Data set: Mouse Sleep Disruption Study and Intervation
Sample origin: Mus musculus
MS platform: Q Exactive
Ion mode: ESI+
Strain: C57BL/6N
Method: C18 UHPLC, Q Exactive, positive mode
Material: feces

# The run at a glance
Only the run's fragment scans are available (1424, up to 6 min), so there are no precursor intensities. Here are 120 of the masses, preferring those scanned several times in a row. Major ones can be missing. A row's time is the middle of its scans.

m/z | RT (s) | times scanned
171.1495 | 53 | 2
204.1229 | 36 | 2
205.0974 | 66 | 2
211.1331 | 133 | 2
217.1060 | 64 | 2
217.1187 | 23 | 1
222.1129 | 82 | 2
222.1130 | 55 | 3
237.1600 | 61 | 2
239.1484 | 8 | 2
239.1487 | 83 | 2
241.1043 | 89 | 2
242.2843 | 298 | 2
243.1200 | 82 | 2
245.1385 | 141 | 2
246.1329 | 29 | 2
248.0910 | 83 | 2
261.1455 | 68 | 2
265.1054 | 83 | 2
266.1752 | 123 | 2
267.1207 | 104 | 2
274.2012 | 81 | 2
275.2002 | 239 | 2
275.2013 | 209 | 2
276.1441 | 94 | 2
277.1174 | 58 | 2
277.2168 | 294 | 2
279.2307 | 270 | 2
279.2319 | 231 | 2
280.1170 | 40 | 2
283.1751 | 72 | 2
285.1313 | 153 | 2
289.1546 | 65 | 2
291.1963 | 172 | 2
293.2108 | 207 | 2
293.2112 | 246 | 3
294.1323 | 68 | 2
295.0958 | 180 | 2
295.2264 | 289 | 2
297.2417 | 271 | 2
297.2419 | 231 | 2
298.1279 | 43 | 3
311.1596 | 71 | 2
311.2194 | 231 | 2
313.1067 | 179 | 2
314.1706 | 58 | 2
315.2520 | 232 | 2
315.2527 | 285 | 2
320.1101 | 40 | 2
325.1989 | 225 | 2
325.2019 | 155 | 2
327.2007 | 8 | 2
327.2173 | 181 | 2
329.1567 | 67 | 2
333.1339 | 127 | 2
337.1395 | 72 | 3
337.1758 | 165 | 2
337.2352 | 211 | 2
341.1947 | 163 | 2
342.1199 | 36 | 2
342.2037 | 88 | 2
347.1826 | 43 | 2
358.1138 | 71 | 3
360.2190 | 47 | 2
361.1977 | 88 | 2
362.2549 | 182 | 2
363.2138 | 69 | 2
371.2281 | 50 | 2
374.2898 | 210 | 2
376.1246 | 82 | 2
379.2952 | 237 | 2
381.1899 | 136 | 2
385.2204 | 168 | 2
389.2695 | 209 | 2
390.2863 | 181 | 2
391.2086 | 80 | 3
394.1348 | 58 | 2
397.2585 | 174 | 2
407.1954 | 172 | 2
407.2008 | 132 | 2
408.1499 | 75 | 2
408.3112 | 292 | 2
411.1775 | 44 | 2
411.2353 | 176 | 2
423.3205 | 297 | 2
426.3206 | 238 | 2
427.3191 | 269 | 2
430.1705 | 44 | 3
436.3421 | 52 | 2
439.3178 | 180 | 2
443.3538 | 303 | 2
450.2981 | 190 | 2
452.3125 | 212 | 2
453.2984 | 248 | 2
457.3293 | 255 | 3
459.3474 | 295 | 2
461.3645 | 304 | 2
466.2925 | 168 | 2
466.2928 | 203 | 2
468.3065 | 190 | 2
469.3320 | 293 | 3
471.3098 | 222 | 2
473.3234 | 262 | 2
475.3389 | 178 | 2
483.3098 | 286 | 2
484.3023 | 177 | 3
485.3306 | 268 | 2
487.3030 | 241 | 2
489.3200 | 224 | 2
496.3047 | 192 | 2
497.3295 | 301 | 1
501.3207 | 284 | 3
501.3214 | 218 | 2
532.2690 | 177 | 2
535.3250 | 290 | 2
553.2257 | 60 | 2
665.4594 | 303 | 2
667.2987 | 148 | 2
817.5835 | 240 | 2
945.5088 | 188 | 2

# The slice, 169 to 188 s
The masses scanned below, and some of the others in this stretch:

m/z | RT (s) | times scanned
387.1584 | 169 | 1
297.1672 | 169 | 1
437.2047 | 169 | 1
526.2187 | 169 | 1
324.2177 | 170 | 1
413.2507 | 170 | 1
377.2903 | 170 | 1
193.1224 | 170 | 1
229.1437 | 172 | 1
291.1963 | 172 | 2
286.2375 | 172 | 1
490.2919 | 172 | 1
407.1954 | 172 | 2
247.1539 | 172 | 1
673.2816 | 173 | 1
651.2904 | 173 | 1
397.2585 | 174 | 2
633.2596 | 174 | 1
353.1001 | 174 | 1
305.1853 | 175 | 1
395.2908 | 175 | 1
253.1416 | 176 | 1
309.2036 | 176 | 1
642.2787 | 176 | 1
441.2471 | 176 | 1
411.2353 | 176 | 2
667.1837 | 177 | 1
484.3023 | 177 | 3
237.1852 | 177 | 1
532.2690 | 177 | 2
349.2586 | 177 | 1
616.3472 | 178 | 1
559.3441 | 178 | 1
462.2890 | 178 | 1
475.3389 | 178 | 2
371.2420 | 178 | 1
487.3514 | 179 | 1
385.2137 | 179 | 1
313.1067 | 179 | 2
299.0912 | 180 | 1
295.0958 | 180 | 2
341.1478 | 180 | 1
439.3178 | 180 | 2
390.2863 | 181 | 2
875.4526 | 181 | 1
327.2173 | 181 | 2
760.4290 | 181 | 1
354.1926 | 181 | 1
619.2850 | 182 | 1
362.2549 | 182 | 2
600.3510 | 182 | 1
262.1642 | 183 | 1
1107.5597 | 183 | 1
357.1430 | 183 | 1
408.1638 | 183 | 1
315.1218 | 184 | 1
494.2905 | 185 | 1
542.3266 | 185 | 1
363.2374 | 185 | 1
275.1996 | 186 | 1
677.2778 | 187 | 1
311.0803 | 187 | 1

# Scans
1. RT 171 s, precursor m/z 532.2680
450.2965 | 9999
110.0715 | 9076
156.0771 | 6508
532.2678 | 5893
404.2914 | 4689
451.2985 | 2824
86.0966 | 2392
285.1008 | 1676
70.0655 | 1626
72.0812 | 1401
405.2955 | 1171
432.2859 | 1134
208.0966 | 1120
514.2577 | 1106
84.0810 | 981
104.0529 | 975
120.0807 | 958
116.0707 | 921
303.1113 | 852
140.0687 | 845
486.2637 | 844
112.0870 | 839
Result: Precursor loses H2O to 514.2577. Small ions: 120.0807 C8H10N+, 116.0707 C5H10NO2+, 86.0966 C5H12N+, 84.0810 C5H10N+, 72.0812 C4H10N+, 70.0655 C4H8N+. Ranked ion formulas (unconfirmed): C24H42N3O8S+ 0.44. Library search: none.

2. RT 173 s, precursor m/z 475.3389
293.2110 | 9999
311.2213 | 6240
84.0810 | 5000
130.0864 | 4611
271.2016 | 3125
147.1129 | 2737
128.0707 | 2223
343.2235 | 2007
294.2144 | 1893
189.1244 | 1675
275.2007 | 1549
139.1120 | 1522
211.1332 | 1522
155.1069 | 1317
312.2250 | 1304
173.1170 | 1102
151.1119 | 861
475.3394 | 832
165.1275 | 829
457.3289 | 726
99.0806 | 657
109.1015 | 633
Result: Ion formula probably C24H47N2O7+.
Peak formulas, by exact mass:
  84.0810 C5H10N+
  99.0806 C6H11O+
  109.1015 C8H13+
  128.0707 C6H10NO2+
  130.0864 C6H12NO2+
  139.1120 C9H15O+
  147.1129 C6H15N2O2+
  151.1119 C10H15O+
  155.1069 C9H15O2+
  165.1275 C11H17O+
  173.1170 C9H17O3+
  189.1244 C8H17N2O3+
  211.1332 C12H19O3+
  271.2016 C14H27N2O3+
  311.2213 C18H31O4+
  343.2235 C17H31N2O5+
  457.3289 C24H45N2O6+
  475.3394 precursor

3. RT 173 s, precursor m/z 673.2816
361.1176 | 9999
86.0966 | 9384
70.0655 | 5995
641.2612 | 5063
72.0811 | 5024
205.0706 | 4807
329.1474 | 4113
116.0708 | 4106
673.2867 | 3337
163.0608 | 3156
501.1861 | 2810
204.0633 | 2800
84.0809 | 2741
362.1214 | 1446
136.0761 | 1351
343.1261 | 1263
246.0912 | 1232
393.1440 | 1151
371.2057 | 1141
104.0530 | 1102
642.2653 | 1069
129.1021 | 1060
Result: Likely formula C34H42N4O9 ([M+Na]+, ion C34H42N4NaO9+).
Peak formulas, by exact mass:
  70.0655 C4H8N+
  72.0811 C4H10N+
  84.0809 C5H10N+
  86.0966 C5H12N+
  116.0708 C5H10NO2+
  129.1021 C6H13N2O+
  136.0761 C8H10NO+
  204.0633 C9H11NNaO3+
  246.0912 C17H12NO+
  641.2612 C33H38N4NaO8+
  673.2867 precursor

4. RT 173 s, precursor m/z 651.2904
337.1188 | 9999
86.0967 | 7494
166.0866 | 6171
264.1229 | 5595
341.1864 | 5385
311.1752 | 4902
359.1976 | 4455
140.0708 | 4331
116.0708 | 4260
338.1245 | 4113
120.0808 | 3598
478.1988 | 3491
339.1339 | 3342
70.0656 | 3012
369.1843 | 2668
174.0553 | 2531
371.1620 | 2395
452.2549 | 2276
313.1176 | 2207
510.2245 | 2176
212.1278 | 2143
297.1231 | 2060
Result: Ion formula probably C35H43N2O10+. This ion alone may not settle the call.
Peak formulas, by exact mass:
  70.0656 C4H8N+
  86.0967 C5H12N+
  116.0708 C5H10NO2+
  120.0808 C8H10N+
  140.0708 C7H10NO2+
  166.0866 C9H12NO2+
  174.0553 C10H8NO2+
  212.1278 C11H18NO3+
  264.1229 C14H18NO4+
  297.1231 C17H17N2O3+
  311.1752 C19H23N2O2+
  313.1176 C17H17N2O4+
  337.1188 C19H17N2O4+
  339.1339 C19H19N2O4+
  341.1864 C20H25N2O3+
  359.1976 C20H27N2O4+
  369.1843 C26H25O2+
  371.1620 C20H23N2O5+
  478.1988 C28H30O7+•

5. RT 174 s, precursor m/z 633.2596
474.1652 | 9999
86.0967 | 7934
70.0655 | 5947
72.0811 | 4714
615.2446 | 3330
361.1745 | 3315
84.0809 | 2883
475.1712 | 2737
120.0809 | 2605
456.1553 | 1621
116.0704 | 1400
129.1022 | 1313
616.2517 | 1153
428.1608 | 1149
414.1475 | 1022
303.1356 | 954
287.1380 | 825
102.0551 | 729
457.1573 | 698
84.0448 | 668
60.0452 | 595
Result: Likely formula C33H36N4O9 ([M+H]+, ion C33H37N4O9+).
Peak formulas, by exact mass:
  60.0452 C2H6NO+
  70.0655 C4H8N+
  72.0811 C4H10N+
  84.0448 C4H6NO+
  84.0809 C5H10N+
  86.0967 C5H12N+
  102.0551 C4H8NO2+
  116.0704 C5H10NO2+
  120.0809 C8H10N+
  129.1022 C6H13N2O+
  287.1380 C16H19N2O3+
  303.1356 C16H19N2O4+
  361.1745 C19H25N2O5+
  428.1608 C25H22N3O4+
  456.1553 C26H22N3O5+
  474.1652 C26H24N3O6+
  615.2446 C33H35N4O8+
  616.2517 C33H36N4O8+•

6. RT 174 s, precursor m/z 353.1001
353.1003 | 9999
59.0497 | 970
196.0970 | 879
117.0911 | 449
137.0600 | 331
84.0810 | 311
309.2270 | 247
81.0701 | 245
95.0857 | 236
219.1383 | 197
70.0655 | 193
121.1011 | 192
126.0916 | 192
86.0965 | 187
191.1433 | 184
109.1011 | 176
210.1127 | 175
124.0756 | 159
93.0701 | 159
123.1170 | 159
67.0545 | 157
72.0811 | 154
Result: Small ions: 123.1170 C9H15+, 109.1011 C8H13+, 95.0857 C7H11+, 93.0701 C7H9+, 86.0965 C5H12N+, 84.0810 C5H10N+, 81.0701 C6H9+, 72.0811 C4H10N+, 70.0655 C4H8N+, 67.0545 C5H7+, 59.0497 C3H7O+. Ranked ion formulas (unconfirmed): C16H21N2O3S2+ 0.09. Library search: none.

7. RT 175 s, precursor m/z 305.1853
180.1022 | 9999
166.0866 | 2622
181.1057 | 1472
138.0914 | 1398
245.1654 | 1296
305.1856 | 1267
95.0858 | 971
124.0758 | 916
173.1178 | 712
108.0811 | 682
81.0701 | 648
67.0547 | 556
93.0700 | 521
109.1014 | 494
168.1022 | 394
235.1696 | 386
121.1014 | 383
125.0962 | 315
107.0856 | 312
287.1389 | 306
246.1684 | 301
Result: The ion is C17H25N2O3+.
Peak formulas, by exact mass:
  67.0547 C5H7+
  81.0701 C6H9+
  93.0700 C7H9+
  95.0858 C7H11+
  108.0811 C7H10N+
  109.1014 C8H13+
  124.0758 C7H10NO+
  138.0914 C8H12NO+
  166.0866 C9H12NO2+
  173.1178 C9H17O3+
  180.1022 C10H14NO2+
  245.1654 C15H21N2O+
  305.1856 precursor

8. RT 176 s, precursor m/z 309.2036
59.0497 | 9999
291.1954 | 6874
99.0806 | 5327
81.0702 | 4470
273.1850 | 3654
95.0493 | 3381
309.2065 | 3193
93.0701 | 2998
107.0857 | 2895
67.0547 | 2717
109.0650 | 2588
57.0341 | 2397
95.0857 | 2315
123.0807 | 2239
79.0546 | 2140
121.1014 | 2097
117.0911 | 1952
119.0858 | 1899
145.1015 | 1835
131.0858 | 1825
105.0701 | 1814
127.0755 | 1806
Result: Ion formula probably C18H29O4+.
Peak formulas, by exact mass:
  57.0341 C3H5O+
  59.0497 C3H7O+
  67.0547 C5H7+
  79.0546 C6H7+
  81.0702 C6H9+
  93.0701 C7H9+
  95.0493 C6H7O+
  95.0857 C7H11+
  99.0806 C6H11O+
  105.0701 C8H9+
  107.0857 C8H11+
  109.0650 C7H9O+
  117.0911 C6H13O2+
  119.0858 C9H11+
  123.0807 C8H11O+
  127.0755 C7H11O2+
  131.0858 C10H11+
  145.1015 C11H13+
  273.1850 C18H25O2+
  291.1954 C18H27O3+
  309.2065 precursor

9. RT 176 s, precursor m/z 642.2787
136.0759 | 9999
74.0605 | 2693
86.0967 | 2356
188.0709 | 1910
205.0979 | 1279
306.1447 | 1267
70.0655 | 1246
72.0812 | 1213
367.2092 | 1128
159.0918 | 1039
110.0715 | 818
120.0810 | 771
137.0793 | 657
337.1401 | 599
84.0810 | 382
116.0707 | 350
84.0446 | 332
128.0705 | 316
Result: Likely formula C31H39N5O10 ([M+H]+, ion C31H40N5O10+).
Peak formulas, by exact mass:
  70.0655 C4H8N+
  72.0812 C4H10N+
  74.0605 C3H8NO+
  86.0967 C5H12N+
  110.0715 C5H8N3+
  120.0810 C8H10N+
  136.0759 C8H10NO+
  159.0918 C10H11N2+
  188.0709 C11H10NO2+
  205.0979 C11H13N2O2+
  306.1447 C15H20N3O4+
  337.1401 C16H21N2O6+
  367.2092 C15H31N2O8+
Candidates for C31H39N5O10 [M+H]+, with the chance of each:
  CC(O)C(=O)NC(C(=O)NC(Cc1ccc(O)cc1)C(=O)NC(C(=O)NC(Cc1c[nH]c2ccccc12)C(=O)O)C(C)O)C(C)O (in silico) (10%)
  something else (90%)

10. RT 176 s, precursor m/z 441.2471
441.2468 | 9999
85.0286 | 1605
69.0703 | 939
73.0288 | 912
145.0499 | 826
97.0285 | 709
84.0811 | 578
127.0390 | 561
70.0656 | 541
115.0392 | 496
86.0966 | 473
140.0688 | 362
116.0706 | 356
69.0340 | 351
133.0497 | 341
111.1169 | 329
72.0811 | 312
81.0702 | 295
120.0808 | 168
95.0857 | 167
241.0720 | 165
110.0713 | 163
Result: Small ions: 120.0808 C8H10N+, 116.0706 C5H10NO2+, 115.0392 C5H7O3+, 111.1169 C8H15+, 95.0857 C7H11+, 86.0966 C5H12N+, 85.0286 C4H5O2+, 84.0811 C5H10N+, 81.0702 C6H9+, 73.0288 C3H5O2+, 72.0811 C4H10N+, 70.0656 C4H8N+, 69.0703 C5H9+, 69.0340 C4H5O+. No confident formula. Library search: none.

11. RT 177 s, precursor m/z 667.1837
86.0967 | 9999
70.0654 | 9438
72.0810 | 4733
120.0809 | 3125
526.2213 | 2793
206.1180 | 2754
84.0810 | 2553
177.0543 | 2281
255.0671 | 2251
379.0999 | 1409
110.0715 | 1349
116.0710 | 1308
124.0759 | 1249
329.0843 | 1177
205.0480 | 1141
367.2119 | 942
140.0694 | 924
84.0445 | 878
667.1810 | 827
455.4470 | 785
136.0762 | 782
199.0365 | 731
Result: Small ions: 136.0762 C8H10NO+, 120.0809 C8H10N+, 116.0710 C5H10NO2+, 86.0967 C5H12N+, 84.0810 C5H10N+, 84.0445 C4H6NO+, 72.0810 C4H10N+, 70.0654 C4H8N+. No confident formula. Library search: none.

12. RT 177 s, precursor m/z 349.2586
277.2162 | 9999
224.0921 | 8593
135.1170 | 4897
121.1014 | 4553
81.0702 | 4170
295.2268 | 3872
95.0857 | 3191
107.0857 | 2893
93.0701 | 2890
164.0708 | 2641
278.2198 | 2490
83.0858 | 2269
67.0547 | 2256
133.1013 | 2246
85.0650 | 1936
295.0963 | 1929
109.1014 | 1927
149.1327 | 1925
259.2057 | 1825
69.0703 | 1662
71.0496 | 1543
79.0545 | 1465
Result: Precursor loses 3 H2O to 295.2268. Small ions: 149.1327 C11H17+, 135.1170 C10H15+, 109.1014 C8H13+, 107.0857 C8H11+, 95.0857 C7H11+, 93.0701 C7H9+, 83.0858 C6H11+, 81.0702 C6H9+, 79.0545 C6H7+, 71.0496 C4H7O+, 69.0703 C5H9+, 67.0547 C5H7+. No confident formula. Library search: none.

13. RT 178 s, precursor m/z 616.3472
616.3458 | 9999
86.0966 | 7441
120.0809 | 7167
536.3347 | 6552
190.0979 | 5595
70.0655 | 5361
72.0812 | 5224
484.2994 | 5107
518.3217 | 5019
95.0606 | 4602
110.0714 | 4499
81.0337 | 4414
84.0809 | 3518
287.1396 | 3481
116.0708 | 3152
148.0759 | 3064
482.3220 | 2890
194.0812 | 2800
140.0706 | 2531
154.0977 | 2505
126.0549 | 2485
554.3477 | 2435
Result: Small ions: 120.0809 C8H10N+, 116.0708 C5H10NO2+, 95.0606 C5H7N2+, 86.0966 C5H12N+, 84.0809 C5H10N+, 72.0812 C4H10N+, 70.0655 C4H8N+. No confident formula. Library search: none.

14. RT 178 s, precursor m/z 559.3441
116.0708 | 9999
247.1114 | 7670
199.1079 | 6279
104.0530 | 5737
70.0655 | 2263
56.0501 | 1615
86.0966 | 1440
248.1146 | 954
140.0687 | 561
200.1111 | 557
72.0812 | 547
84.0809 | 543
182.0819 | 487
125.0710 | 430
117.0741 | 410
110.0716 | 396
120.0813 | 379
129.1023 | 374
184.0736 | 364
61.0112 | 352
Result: Small ions: 116.0708 C5H10NO2+, 86.0966 C5H12N+, 84.0809 C5H10N+, 72.0812 C4H10N+, 70.0655 C4H8N+, 56.0501 C3H6N+. No confident formula. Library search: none.

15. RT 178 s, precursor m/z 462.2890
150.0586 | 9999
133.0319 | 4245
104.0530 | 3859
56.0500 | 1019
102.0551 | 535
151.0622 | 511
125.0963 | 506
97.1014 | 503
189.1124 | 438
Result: Ion formula probably C23H44NO6S+.
Peak formulas, by exact mass:
  56.0500 C3H6N+
  97.1014 C7H13+
  102.0551 C4H8NO2+
  104.0530 C4H10NS+
  125.0963 C8H13O+
  133.0319 C5H9O2S+
  150.0586 C5H12NO2S+
  189.1124 C9H17O4+

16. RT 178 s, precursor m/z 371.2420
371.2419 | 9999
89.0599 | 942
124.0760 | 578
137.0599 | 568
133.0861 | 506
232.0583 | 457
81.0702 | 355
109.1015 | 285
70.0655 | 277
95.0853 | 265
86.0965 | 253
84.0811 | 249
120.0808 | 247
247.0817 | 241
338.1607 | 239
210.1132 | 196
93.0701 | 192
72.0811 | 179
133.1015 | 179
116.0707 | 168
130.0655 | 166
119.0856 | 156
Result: Small ions: 130.0655 C9H8N+, 120.0808 C8H10N+, 119.0856 C9H11+, 116.0707 C5H10NO2+, 109.1015 C8H13+, 95.0853 C7H11+, 93.0701 C7H9+, 89.0599 C4H9O2+, 86.0965 C5H12N+, 84.0811 C5H10N+, 81.0702 C6H9+, 72.0811 C4H10N+, 70.0655 C4H8N+. No confident formula. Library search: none.

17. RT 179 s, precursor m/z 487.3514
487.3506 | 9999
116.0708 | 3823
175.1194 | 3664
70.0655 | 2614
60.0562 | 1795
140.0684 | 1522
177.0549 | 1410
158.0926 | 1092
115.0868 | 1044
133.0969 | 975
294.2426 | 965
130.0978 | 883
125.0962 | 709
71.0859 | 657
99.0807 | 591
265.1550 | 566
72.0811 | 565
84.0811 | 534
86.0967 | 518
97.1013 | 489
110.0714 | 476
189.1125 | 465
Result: Likely 1,3-diaminopropane-CA, CC(CCC(=O)NCCCN)C1CCC2C3C(O)CC4CC(O)CCC4(C)C3CC(O)C12C or a close isomer (C27H48N2O4, [M+Na]+). Class: Steroids and steroid derivatives. This ion alone may not settle the call.
Peak formulas, by exact mass:
  70.0655 C4H8N+
  71.0859 C5H11+
  72.0811 C4H10N+
  84.0811 C5H10N+
  86.0967 C5H12N+
  97.1013 C7H13+
  99.0807 C6H11O+
  115.0868 C5H11N2O+
  116.0708 C5H10NO2+
  125.0962 C8H13O+
  140.0684 C5H11NNaO2+
  177.0549 C10H9O3+
  189.1125 C9H17O4+
  265.1550 C14H21N2O3+
  294.2426 C18H32NO2+
  487.3506 precursor

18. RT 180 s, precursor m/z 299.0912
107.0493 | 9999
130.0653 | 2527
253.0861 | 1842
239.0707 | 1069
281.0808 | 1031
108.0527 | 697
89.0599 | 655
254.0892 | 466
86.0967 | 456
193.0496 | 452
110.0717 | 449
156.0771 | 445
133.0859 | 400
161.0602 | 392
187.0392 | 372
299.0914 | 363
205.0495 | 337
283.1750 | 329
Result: Likely formula C17H14O5 ([M+H]+, ion C17H15O5+).
Peak formulas, by exact mass:
  107.0493 C7H7O+
  193.0496 C10H9O4+
  239.0707 C15H11O3+
  253.0861 C16H13O3+
  281.0808 C17H13O4+
  299.0914 precursor
Candidates for C17H14O5 [M+H]+, with the chance of each:
  O=C1C=C(c2ccc(O)cc2O)C(Cc2ccc(O)cc2)O1 (50%)
  Eutypoid D, O=C1OCC(Cc2ccc(O)cc2)=C1c1cc(O)cc(O)c1 (4%)
  O=C(O)C=C1c2ccc(O)cc2OC1Cc1ccc(O)cc1 (4%)
  something else (42%)

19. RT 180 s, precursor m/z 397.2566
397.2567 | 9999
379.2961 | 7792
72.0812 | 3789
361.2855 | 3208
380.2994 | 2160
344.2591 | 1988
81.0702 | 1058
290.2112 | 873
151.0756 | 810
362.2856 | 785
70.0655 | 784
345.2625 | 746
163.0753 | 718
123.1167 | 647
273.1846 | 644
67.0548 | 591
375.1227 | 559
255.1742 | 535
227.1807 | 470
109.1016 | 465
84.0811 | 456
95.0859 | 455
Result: Small ions: 123.1167 C9H15+, 109.1016 C8H13+, 95.0859 C7H11+, 84.0811 C5H10N+, 81.0702 C6H9+, 72.0812 C4H10N+, 70.0655 C4H8N+, 67.0548 C5H7+. No confident formula. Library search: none.

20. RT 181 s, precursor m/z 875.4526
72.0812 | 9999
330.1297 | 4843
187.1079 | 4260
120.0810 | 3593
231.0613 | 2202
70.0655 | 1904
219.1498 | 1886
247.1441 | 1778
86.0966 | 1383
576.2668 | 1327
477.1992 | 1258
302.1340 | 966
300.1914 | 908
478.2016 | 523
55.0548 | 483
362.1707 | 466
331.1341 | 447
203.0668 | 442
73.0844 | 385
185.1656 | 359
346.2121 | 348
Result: Likely formula C41H62N8O13 ([M+H]+, ion C41H63N8O13+). Class: Polypeptides.
Peak formulas, by exact mass:
  55.0548 C4H7+
  70.0655 C4H8N+
  72.0812 C4H10N+
  86.0966 C5H12N+
  120.0810 C8H10N+
  187.1079 C8H15N2O3+
  219.1498 C13H19N2O+
  231.0613 C8H11N2O6+
  247.1441 C14H19N2O2+
  300.1914 C14H26N3O4+
  302.1340 C12H20N3O6+

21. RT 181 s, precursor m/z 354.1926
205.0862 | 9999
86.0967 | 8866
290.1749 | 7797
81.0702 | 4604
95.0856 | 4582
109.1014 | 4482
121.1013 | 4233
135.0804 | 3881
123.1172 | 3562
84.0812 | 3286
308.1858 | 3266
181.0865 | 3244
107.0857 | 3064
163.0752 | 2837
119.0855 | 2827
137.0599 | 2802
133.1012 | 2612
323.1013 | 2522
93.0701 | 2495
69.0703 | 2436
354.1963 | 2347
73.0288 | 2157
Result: Likely formula C18H27NO6 ([M+H]+, ion C18H28NO6+). Class: Carboxylic acids and derivatives.
Peak formulas, by exact mass:
  69.0703 C5H9+
  73.0288 C3H5O2+
  81.0702 C6H9+
  84.0812 C5H10N+
  86.0967 C5H12N+
  93.0701 C7H9+
  95.0856 C7H11+
  107.0857 C8H11+
  109.1014 C8H13+
  119.0855 C9H11+
  123.1172 C9H15+
  135.0804 C9H11O+
  137.0599 C8H9O2+
  163.0752 C10H11O2+
  181.0865 C10H13O3+
  205.0862 C12H13O3+
  290.1749 C17H24NO3+
  308.1858 C17H26NO4+
Candidates for C18H27NO6 [M+H]+, with the chance of each:
  CCC(C)C(NC(=O)CC1CCC(=O)C1CC=CCC(=O)O)C(=O)O (48%)
  something else (52%)

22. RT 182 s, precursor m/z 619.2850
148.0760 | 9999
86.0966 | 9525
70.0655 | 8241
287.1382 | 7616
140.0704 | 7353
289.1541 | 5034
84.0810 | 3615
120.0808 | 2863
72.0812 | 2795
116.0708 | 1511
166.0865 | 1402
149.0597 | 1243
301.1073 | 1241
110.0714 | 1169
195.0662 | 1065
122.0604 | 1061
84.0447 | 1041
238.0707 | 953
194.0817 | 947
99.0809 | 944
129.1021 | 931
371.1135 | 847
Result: Small ions: 122.0604 C7H8NO+, 120.0808 C8H10N+, 116.0708 C5H10NO2+, 99.0809 C6H11O+, 86.0966 C5H12N+, 84.0810 C5H10N+, 84.0447 C4H6NO+, 72.0812 C4H10N+, 70.0655 C4H8N+. No confident formula. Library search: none.

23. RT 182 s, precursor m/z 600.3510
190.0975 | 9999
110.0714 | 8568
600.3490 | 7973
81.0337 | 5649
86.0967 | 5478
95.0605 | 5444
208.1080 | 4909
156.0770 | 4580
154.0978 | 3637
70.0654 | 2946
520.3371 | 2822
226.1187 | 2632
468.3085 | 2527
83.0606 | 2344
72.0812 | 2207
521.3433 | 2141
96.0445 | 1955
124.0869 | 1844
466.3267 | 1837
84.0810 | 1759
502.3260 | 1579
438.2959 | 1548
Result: Precursor loses C5H8O4 to 468.3085, C6H10O5 to 438.2959. Small ions: 124.0869 C6H10N3+, 95.0605 C5H7N2+, 86.0967 C5H12N+, 84.0810 C5H10N+, 83.0606 C4H7N2+, 81.0337 C5H5O+, 72.0812 C4H10N+, 70.0654 C4H8N+. No confident formula. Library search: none.

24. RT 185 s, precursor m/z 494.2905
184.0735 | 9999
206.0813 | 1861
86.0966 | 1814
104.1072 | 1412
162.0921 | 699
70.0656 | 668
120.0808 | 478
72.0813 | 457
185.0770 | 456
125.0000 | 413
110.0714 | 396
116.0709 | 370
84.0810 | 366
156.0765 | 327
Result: The ion is C23H45NO8P+. Class: Glycerophospholipids.
Peak formulas, by exact mass:
  70.0656 C4H8N+
  72.0813 C4H10N+
  86.0966 C5H12N+
  104.1072 C5H14NO+
  120.0808 C8H10N+
  125.0000 C2H6O4P+
  162.0921 C10H12NO+
  184.0735 C5H15NO4P+
  206.0813 C11H12NO3+

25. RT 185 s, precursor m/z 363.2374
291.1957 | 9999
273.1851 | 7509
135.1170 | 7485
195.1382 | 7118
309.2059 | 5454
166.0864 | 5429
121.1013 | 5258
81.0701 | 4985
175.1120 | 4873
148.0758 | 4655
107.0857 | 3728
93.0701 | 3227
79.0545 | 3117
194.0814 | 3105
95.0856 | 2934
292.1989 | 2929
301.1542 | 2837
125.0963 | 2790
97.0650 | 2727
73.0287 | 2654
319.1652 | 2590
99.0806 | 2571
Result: Likely formula C18H34O7 ([M+H]+, ion C18H35O7+).
Peak formulas, by exact mass:
  73.0287 C3H5O2+
  79.0545 C6H7+
  81.0701 C6H9+
  93.0701 C7H9+
  95.0856 C7H11+
  97.0650 C6H9O+
  99.0806 C6H11O+
  107.0857 C8H11+
  125.0963 C8H13O+
  135.1170 C10H15+
  175.1120 C12H15O+
  195.1382 C12H19O2+
  273.1851 C18H25O2+
  291.1957 C18H27O3+
  309.2059 C18H29O4+

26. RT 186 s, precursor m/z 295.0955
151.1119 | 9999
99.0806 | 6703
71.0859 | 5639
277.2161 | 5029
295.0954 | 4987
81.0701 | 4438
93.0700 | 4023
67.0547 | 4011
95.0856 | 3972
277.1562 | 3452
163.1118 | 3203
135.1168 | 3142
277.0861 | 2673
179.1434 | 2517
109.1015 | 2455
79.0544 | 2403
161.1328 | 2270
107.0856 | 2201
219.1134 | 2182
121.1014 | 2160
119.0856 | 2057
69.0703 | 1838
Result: Precursor loses H2O to 277.0861. Ranked ion formulas (unconfirmed): C13H16ClN4O2+ 0.67. Top candidate: [M+H]+ of C13H15ClN4O2. Under C13H16ClN4O2+: fragment formulas: 277.0861 C13H14ClN4O+, 219.1134 C12H15N2O2+, 163.1118 C11H15O+, 151.1119 C10H15O+, 135.1168 C10H15+, 119.0856 C9H11+, 109.1015 C8H13+, 107.0856 C8H11+, 99.0806 C6H11O+, 95.0856 C7H11+, 93.0700 C7H9+, 81.0701 C6H9+, 79.0544 C6H7+, 71.0859 C5H11+, 69.0703 C5H9+, 67.0547 C5H7+. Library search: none.

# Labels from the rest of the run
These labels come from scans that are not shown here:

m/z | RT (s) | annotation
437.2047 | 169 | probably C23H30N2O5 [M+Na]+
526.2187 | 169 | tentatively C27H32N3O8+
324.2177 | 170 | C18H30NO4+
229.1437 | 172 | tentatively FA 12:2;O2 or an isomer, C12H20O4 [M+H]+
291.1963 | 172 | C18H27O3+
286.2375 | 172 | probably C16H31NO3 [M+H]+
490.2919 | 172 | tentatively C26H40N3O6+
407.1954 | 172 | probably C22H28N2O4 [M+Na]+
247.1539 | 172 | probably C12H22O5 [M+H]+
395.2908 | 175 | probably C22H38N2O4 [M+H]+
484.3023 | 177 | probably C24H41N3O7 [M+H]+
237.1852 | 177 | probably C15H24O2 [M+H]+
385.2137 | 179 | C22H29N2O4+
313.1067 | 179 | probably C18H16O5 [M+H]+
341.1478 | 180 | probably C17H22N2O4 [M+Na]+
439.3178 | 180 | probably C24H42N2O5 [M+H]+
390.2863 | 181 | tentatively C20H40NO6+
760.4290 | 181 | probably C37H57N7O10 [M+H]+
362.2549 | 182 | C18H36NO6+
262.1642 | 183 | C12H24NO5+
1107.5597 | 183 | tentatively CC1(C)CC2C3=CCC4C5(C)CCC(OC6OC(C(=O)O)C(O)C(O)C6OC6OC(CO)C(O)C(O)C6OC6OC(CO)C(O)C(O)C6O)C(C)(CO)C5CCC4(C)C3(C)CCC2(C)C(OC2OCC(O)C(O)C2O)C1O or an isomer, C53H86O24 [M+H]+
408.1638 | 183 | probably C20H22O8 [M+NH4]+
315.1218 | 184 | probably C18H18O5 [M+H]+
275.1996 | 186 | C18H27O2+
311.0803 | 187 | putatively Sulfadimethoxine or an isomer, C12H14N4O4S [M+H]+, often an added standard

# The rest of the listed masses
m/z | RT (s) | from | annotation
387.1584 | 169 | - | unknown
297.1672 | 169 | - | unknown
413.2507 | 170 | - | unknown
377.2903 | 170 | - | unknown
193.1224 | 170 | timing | probably [M+H-2H2O]+ of the molecule that gives 229.1437 (tentatively FA 12:2;O2 or an isomer)
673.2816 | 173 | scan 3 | probably C34H42N4O9 [M+Na]+
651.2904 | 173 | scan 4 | tentatively C35H43N2O10+
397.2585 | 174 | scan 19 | unknown
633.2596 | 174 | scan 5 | probably C33H36N4O9 [M+H]+
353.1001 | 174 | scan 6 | unknown
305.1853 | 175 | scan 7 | C17H25N2O3+
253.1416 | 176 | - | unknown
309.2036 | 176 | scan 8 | tentatively C18H29O4+
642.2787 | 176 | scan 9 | probably C31H39N5O10 [M+H]+
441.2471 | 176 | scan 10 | unknown
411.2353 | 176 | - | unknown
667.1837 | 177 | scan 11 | unknown
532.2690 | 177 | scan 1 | unknown
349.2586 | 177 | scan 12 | unknown
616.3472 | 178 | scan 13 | unknown
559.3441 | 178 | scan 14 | unknown
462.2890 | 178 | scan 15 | tentatively C23H44NO6S+
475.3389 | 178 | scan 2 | tentatively C24H47N2O7+
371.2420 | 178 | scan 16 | unknown
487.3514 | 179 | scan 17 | likely 1,3-diaminopropane-CA or an isomer, C27H48N2O4 [M+Na]+
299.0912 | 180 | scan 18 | probably C17H14O5 [M+H]+
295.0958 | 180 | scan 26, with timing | probably [M+H-H2O]+ of the molecule that gives 313.1067 (C18H16O5)
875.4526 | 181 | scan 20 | probably C41H62N8O13 [M+H]+
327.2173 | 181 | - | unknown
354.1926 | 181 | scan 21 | probably C18H27NO6 [M+H]+
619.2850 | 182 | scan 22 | unknown
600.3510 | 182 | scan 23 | unknown
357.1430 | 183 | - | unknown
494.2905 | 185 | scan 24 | C23H45NO8P+
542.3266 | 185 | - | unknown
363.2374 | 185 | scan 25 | probably C18H34O7 [M+H]+
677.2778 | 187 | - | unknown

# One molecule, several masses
- At 172 s, 2 masses probably come from one molecule, tentatively FA 12:2;O2 or an isomer (C12H20O4): 229.1437 [M+H]+ and 193.1224 [M+H-2H2O]+.
- At 179 s, 2 masses probably come from one molecule, C18H16O5: 313.1067 [M+H]+ and 295.0958 [M+H-H2O]+.